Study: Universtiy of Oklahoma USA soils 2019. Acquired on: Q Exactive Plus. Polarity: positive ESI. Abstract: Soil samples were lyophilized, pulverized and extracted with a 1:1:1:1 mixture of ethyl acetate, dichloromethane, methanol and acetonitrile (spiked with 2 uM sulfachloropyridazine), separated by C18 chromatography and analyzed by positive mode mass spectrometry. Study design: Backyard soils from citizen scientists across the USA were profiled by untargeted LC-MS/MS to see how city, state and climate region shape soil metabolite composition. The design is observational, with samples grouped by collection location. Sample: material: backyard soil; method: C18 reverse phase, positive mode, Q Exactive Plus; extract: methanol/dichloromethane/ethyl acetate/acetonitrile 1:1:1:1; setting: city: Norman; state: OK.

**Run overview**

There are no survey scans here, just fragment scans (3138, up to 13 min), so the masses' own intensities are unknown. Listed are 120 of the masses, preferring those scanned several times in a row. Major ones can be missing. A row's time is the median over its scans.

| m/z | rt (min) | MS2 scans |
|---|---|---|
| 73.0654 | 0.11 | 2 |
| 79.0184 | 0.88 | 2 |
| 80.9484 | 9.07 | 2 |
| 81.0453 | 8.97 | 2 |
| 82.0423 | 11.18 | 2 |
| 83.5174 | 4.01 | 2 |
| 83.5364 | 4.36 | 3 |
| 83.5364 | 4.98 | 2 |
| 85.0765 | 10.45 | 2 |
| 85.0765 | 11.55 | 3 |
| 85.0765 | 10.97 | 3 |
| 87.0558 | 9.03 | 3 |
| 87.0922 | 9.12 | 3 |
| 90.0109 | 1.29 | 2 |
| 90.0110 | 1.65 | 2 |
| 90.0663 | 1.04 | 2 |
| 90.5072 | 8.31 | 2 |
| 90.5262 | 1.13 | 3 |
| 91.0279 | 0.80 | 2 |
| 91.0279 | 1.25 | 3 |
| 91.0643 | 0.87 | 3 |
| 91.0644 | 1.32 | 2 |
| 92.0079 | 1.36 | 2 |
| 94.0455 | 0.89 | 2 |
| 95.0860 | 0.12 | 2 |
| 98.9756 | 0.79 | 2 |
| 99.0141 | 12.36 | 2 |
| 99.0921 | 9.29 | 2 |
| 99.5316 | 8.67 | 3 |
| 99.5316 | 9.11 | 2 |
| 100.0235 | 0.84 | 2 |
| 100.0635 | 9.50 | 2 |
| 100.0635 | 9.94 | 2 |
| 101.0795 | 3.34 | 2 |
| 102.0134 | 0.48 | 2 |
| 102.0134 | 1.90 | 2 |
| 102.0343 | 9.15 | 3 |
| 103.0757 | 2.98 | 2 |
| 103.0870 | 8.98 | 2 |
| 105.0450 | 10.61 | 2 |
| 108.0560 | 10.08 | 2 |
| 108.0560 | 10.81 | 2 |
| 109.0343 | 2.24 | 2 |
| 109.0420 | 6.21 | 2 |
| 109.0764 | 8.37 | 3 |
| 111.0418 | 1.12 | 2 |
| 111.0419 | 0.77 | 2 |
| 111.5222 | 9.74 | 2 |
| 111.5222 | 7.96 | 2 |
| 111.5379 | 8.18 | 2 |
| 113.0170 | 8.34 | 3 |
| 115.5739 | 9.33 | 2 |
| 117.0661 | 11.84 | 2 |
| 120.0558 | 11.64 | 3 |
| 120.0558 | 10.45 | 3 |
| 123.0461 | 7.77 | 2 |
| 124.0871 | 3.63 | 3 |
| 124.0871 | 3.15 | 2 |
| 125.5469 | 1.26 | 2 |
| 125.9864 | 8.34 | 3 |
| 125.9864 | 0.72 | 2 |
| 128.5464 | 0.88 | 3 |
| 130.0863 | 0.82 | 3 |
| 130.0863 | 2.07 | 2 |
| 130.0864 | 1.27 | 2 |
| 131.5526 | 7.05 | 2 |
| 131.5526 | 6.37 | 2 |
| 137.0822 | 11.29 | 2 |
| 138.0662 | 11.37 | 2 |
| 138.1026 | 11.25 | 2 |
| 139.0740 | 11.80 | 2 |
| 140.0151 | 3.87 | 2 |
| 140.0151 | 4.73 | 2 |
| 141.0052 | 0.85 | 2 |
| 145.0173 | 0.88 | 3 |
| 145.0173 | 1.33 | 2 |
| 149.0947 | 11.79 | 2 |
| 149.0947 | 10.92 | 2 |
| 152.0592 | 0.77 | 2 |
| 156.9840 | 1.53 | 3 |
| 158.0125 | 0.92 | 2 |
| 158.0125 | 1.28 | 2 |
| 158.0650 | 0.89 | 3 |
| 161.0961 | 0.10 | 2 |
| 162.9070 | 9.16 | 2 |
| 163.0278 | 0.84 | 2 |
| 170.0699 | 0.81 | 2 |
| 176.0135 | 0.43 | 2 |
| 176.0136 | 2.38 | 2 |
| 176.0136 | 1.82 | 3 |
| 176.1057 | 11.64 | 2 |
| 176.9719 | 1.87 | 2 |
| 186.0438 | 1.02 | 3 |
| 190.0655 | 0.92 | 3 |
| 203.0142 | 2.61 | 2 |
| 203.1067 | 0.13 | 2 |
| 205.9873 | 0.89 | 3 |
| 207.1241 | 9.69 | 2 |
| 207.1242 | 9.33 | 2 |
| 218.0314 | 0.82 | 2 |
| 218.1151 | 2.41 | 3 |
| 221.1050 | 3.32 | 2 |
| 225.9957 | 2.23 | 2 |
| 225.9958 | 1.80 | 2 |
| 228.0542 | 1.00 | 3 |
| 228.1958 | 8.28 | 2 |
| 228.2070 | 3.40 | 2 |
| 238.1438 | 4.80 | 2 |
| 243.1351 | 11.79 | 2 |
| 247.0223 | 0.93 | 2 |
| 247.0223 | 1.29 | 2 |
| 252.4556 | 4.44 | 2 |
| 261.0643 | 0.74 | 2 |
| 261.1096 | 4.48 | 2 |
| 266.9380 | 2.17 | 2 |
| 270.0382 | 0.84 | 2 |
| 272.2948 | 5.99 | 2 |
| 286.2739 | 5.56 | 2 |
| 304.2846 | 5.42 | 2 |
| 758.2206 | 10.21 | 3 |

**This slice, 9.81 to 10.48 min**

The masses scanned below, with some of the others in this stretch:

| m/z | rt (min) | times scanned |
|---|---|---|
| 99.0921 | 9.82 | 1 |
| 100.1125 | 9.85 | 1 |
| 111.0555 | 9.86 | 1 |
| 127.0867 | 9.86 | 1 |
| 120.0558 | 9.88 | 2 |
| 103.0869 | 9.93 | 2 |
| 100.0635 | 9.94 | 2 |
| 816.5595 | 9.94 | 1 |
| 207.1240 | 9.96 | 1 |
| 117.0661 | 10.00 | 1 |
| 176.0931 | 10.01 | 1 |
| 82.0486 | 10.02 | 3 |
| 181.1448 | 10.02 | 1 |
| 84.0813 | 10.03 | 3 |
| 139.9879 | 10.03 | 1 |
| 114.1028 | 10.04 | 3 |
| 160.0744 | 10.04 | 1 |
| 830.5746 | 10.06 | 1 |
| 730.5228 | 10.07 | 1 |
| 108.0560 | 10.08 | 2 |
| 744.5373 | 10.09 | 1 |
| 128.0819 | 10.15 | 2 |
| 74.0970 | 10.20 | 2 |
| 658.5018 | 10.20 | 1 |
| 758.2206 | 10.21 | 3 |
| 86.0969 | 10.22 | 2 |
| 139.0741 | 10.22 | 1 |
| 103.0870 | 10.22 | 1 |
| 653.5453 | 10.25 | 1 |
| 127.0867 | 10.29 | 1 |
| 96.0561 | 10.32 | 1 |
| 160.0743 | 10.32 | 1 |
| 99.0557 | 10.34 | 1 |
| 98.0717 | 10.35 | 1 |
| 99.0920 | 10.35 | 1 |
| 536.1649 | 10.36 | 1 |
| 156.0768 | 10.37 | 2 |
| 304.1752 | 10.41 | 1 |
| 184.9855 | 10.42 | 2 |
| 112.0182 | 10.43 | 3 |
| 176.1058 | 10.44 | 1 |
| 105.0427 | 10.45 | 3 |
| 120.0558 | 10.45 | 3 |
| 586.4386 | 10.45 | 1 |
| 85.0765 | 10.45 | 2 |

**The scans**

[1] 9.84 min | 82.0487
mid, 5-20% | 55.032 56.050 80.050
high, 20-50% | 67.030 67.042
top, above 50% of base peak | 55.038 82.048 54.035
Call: Losses from the precursor: HCN to 55.038. Formula: undetermined. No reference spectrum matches.

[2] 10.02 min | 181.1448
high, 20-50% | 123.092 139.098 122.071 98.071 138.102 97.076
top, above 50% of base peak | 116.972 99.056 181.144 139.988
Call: Tentative composition C9H17N4+.
Annotated peaks:
  97.076 C5H9N2+ loss of C4H8N2
  98.071 C4H8N3+ loss of C5H9N
  122.071 C6H8N3+ loss of C3H9N
  123.092 C7H11N2+ loss of C2H6N2
  138.102 C7H12N3+ loss of C2H5N
  139.098 C6H11N4+ loss of C3H6
  181.144 precursor

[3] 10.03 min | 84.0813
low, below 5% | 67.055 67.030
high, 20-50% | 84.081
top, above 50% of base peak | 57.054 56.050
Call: Ion C5H10N+, likely [M+H]+ of C5H9N; structure open.

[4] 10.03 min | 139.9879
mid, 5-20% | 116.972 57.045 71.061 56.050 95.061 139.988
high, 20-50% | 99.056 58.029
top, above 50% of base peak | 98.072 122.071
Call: Formula: undetermined. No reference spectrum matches.

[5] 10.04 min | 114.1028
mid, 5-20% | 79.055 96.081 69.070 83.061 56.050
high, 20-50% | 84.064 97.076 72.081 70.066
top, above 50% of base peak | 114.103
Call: Ion formula C5H12N3+; adduct and structure open.
Annotated peaks:
  56.050 C3H6N+ loss of C2H6N2
  70.066 C4H8N+ loss of CH4N2
  72.081 C4H10N+ loss of CH2N2
  83.061 C4H7N2+ loss of CH5N
  97.076 C5H9N2+ loss of NH3
  114.103 precursor

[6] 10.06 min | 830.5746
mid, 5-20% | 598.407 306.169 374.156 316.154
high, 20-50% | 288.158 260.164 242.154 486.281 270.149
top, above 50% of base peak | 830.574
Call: Formula: undetermined. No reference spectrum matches.

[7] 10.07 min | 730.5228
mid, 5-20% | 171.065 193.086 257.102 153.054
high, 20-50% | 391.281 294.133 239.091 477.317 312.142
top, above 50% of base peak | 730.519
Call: Ranked ion formulas (unconfirmed): C41H73NNaO8+ 0.10. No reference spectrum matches.

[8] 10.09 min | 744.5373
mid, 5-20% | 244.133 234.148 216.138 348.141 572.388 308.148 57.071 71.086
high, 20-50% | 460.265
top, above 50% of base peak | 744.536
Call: By mass alone: 71.086 C5H11+, 57.071 C4H9+. Formula: undetermined. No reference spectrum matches.

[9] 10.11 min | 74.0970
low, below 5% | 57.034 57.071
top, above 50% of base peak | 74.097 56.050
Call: Tentative composition C4H12N+.

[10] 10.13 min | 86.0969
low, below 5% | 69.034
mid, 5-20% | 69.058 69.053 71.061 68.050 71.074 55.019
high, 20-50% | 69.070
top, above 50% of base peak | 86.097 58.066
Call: Ion C5H12N+, likely [M+H]+ of C5H11N; structure open.
Annotated peaks:
  58.066 C3H8N+ loss of C2H4
  69.070 C5H9+ loss of NH3
  86.097 precursor
Chance of each structure for C5H11N [M+H]+:
  pentan-3-imine, CCC(=N)CC 6%
  pentan-2-imine, CCCC(C)=N 4%
  not listed 90%

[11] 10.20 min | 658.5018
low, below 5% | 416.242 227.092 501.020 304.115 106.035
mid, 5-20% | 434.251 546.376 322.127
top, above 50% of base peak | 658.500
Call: Ranked ion formulas (unconfirmed): C33H73NO9P+ 0.09. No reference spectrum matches.

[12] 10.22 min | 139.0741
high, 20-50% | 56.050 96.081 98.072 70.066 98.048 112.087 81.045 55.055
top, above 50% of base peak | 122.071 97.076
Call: By mass alone: 122.071 C6H8N3+, 97.076 C5H9N2+, 81.045 C4H5N2+, 70.066 C4H8N+, 55.055 C4H7+. Often a marker: 70.066 (proline immonium); isomers are possible. Formula: undetermined. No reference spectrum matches.

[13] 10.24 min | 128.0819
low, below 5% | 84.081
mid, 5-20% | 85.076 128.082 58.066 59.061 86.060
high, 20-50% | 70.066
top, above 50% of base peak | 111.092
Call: Tentative composition C5H10N3O+. Some main peaks are unassigned, so the spectrum may be mixed.

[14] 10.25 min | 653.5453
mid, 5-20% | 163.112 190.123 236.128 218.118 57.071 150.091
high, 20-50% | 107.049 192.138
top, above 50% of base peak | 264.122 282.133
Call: By mass alone: 107.049 C7H7O+, 57.071 C4H9+. Ranked ion formulas (unconfirmed): C38H73N2O6+ 0.19. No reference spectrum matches.

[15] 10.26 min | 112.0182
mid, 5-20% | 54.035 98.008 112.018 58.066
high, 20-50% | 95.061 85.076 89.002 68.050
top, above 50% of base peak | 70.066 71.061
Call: Formula: undetermined. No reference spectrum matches.

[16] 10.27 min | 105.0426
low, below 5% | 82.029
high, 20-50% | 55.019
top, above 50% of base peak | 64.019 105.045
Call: Tentative composition C6H5N2+.
Annotated peaks:
  64.019 C4H2N+ loss of C2H3N
  105.045 precursor

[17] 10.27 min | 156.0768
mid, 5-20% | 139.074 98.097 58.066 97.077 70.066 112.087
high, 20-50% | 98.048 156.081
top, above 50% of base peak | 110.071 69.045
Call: Likely histidine, NC(Cc1c[nH]cn1)C(=O)O (C6H9N3O2, [M+H]+).
Annotated peaks:
  58.066 C3H8N+ loss of C3H2N2O2
  69.045 C3H5N2+ loss of C3H5NO2
  70.066 C4H8N+ loss of C2H2N2O2
  97.077 C5H9N2+ loss of CHNO2
  110.071 C5H8N3+ histidine immonium
  112.087 C5H10N3+ loss of CO2
  139.074 C6H9N3O+•
Chance of each structure for C6H9N3O2 [M+H]+:
  histidine, NC(Cc1c[nH]cn1)C(=O)O 76%
  not listed 24%

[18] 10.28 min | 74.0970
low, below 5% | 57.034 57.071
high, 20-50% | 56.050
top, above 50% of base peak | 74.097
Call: Tentative composition C4H12N+.

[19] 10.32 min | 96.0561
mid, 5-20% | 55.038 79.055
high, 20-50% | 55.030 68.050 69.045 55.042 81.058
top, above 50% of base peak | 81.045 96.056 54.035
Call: Tentative composition C4H6N3+.
Annotated peaks:
  54.035 C3H4N+ loss of CH2N2
  55.030 C2H3N2+ loss of C2H3N
  69.045 C3H5N2+ loss of HCN
  96.056 precursor
Chance of each structure for C4H5N3 [M+H]+:
  2-aminopyrimidine, Nc1ncccn1 14%
  not listed 86%

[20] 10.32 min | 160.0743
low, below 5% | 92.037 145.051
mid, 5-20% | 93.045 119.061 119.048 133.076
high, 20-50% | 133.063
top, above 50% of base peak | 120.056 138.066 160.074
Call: Losses from the precursor: HCN to 133.063. By mass alone: 120.056 C6H6N3+, 119.061 C7H7N2+, 93.045 C5H5N2+. Formula: undetermined. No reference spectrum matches.

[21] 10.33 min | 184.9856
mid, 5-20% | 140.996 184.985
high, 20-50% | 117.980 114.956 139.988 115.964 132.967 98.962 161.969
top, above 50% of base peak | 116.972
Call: Reads as inorganic or metal-containing ion.

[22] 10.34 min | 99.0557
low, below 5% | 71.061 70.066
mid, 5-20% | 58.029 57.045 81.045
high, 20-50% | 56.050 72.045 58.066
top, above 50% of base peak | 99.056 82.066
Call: Ion C4H7N2O+, likely [M+H]+ of C4H6N2O; structure open.

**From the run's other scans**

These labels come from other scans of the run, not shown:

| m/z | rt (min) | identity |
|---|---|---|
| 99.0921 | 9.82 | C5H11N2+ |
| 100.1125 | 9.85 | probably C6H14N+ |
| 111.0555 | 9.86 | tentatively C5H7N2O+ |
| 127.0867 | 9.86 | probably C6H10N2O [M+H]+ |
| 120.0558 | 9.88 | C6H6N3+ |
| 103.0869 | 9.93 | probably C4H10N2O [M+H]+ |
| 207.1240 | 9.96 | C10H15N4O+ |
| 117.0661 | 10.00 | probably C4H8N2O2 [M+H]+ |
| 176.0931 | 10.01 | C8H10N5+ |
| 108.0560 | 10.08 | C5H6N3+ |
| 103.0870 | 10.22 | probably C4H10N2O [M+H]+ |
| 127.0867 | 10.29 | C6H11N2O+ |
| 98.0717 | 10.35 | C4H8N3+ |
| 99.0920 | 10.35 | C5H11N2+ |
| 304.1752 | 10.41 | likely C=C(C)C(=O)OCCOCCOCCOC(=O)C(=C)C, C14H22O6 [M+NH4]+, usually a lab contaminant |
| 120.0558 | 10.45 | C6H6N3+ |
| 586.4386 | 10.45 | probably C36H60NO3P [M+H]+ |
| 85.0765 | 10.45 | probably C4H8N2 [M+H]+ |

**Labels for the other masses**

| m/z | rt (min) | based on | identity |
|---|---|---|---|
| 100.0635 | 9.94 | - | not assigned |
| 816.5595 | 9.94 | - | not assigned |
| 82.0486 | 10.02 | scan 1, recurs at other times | not assigned (perhaps background, or a peak's tail) |
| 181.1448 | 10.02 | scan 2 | tentatively C9H17N4+ |
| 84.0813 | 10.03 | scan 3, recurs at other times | probably C5H9N [M+H]+ (perhaps background, or a peak's tail) |
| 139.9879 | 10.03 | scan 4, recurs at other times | not assigned (perhaps background, or a peak's tail) |
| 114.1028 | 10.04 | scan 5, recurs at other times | C5H12N3+ (perhaps background, or a peak's tail) |
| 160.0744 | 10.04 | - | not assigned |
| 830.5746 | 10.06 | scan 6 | not assigned |
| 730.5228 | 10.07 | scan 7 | not assigned |
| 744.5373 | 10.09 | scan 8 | not assigned |
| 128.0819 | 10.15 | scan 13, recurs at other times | tentatively C5H10N3O+ (the spectrum may be mixed) (perhaps background, or a peak's tail) |
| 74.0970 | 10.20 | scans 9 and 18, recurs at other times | tentatively C4H12N+ (perhaps background, or a peak's tail) |
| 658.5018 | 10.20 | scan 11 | not assigned |
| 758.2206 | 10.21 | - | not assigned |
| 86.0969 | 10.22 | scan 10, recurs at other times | probably C5H11N [M+H]+ (perhaps background, or a peak's tail) |
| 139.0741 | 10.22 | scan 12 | not assigned |
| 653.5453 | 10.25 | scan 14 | not assigned |
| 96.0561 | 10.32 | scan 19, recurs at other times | tentatively C4H6N3+ (perhaps background, or a peak's tail) |
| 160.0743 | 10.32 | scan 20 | not assigned |
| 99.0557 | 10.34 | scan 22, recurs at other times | probably C4H6N2O [M+H]+ (perhaps background, or a peak's tail) |
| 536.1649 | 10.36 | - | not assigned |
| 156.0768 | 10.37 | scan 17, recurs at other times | likely histidine, C6H9N3O2 [M+H]+ (perhaps background, or a peak's tail) |
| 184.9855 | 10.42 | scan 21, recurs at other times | probably an inorganic or metal-containing ion (perhaps background, or a peak's tail) |
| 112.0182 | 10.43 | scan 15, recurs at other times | not assigned (perhaps background, or a peak's tail) |
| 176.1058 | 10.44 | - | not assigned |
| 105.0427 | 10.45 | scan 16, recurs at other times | tentatively C6H5N2+ (perhaps background, or a peak's tail) |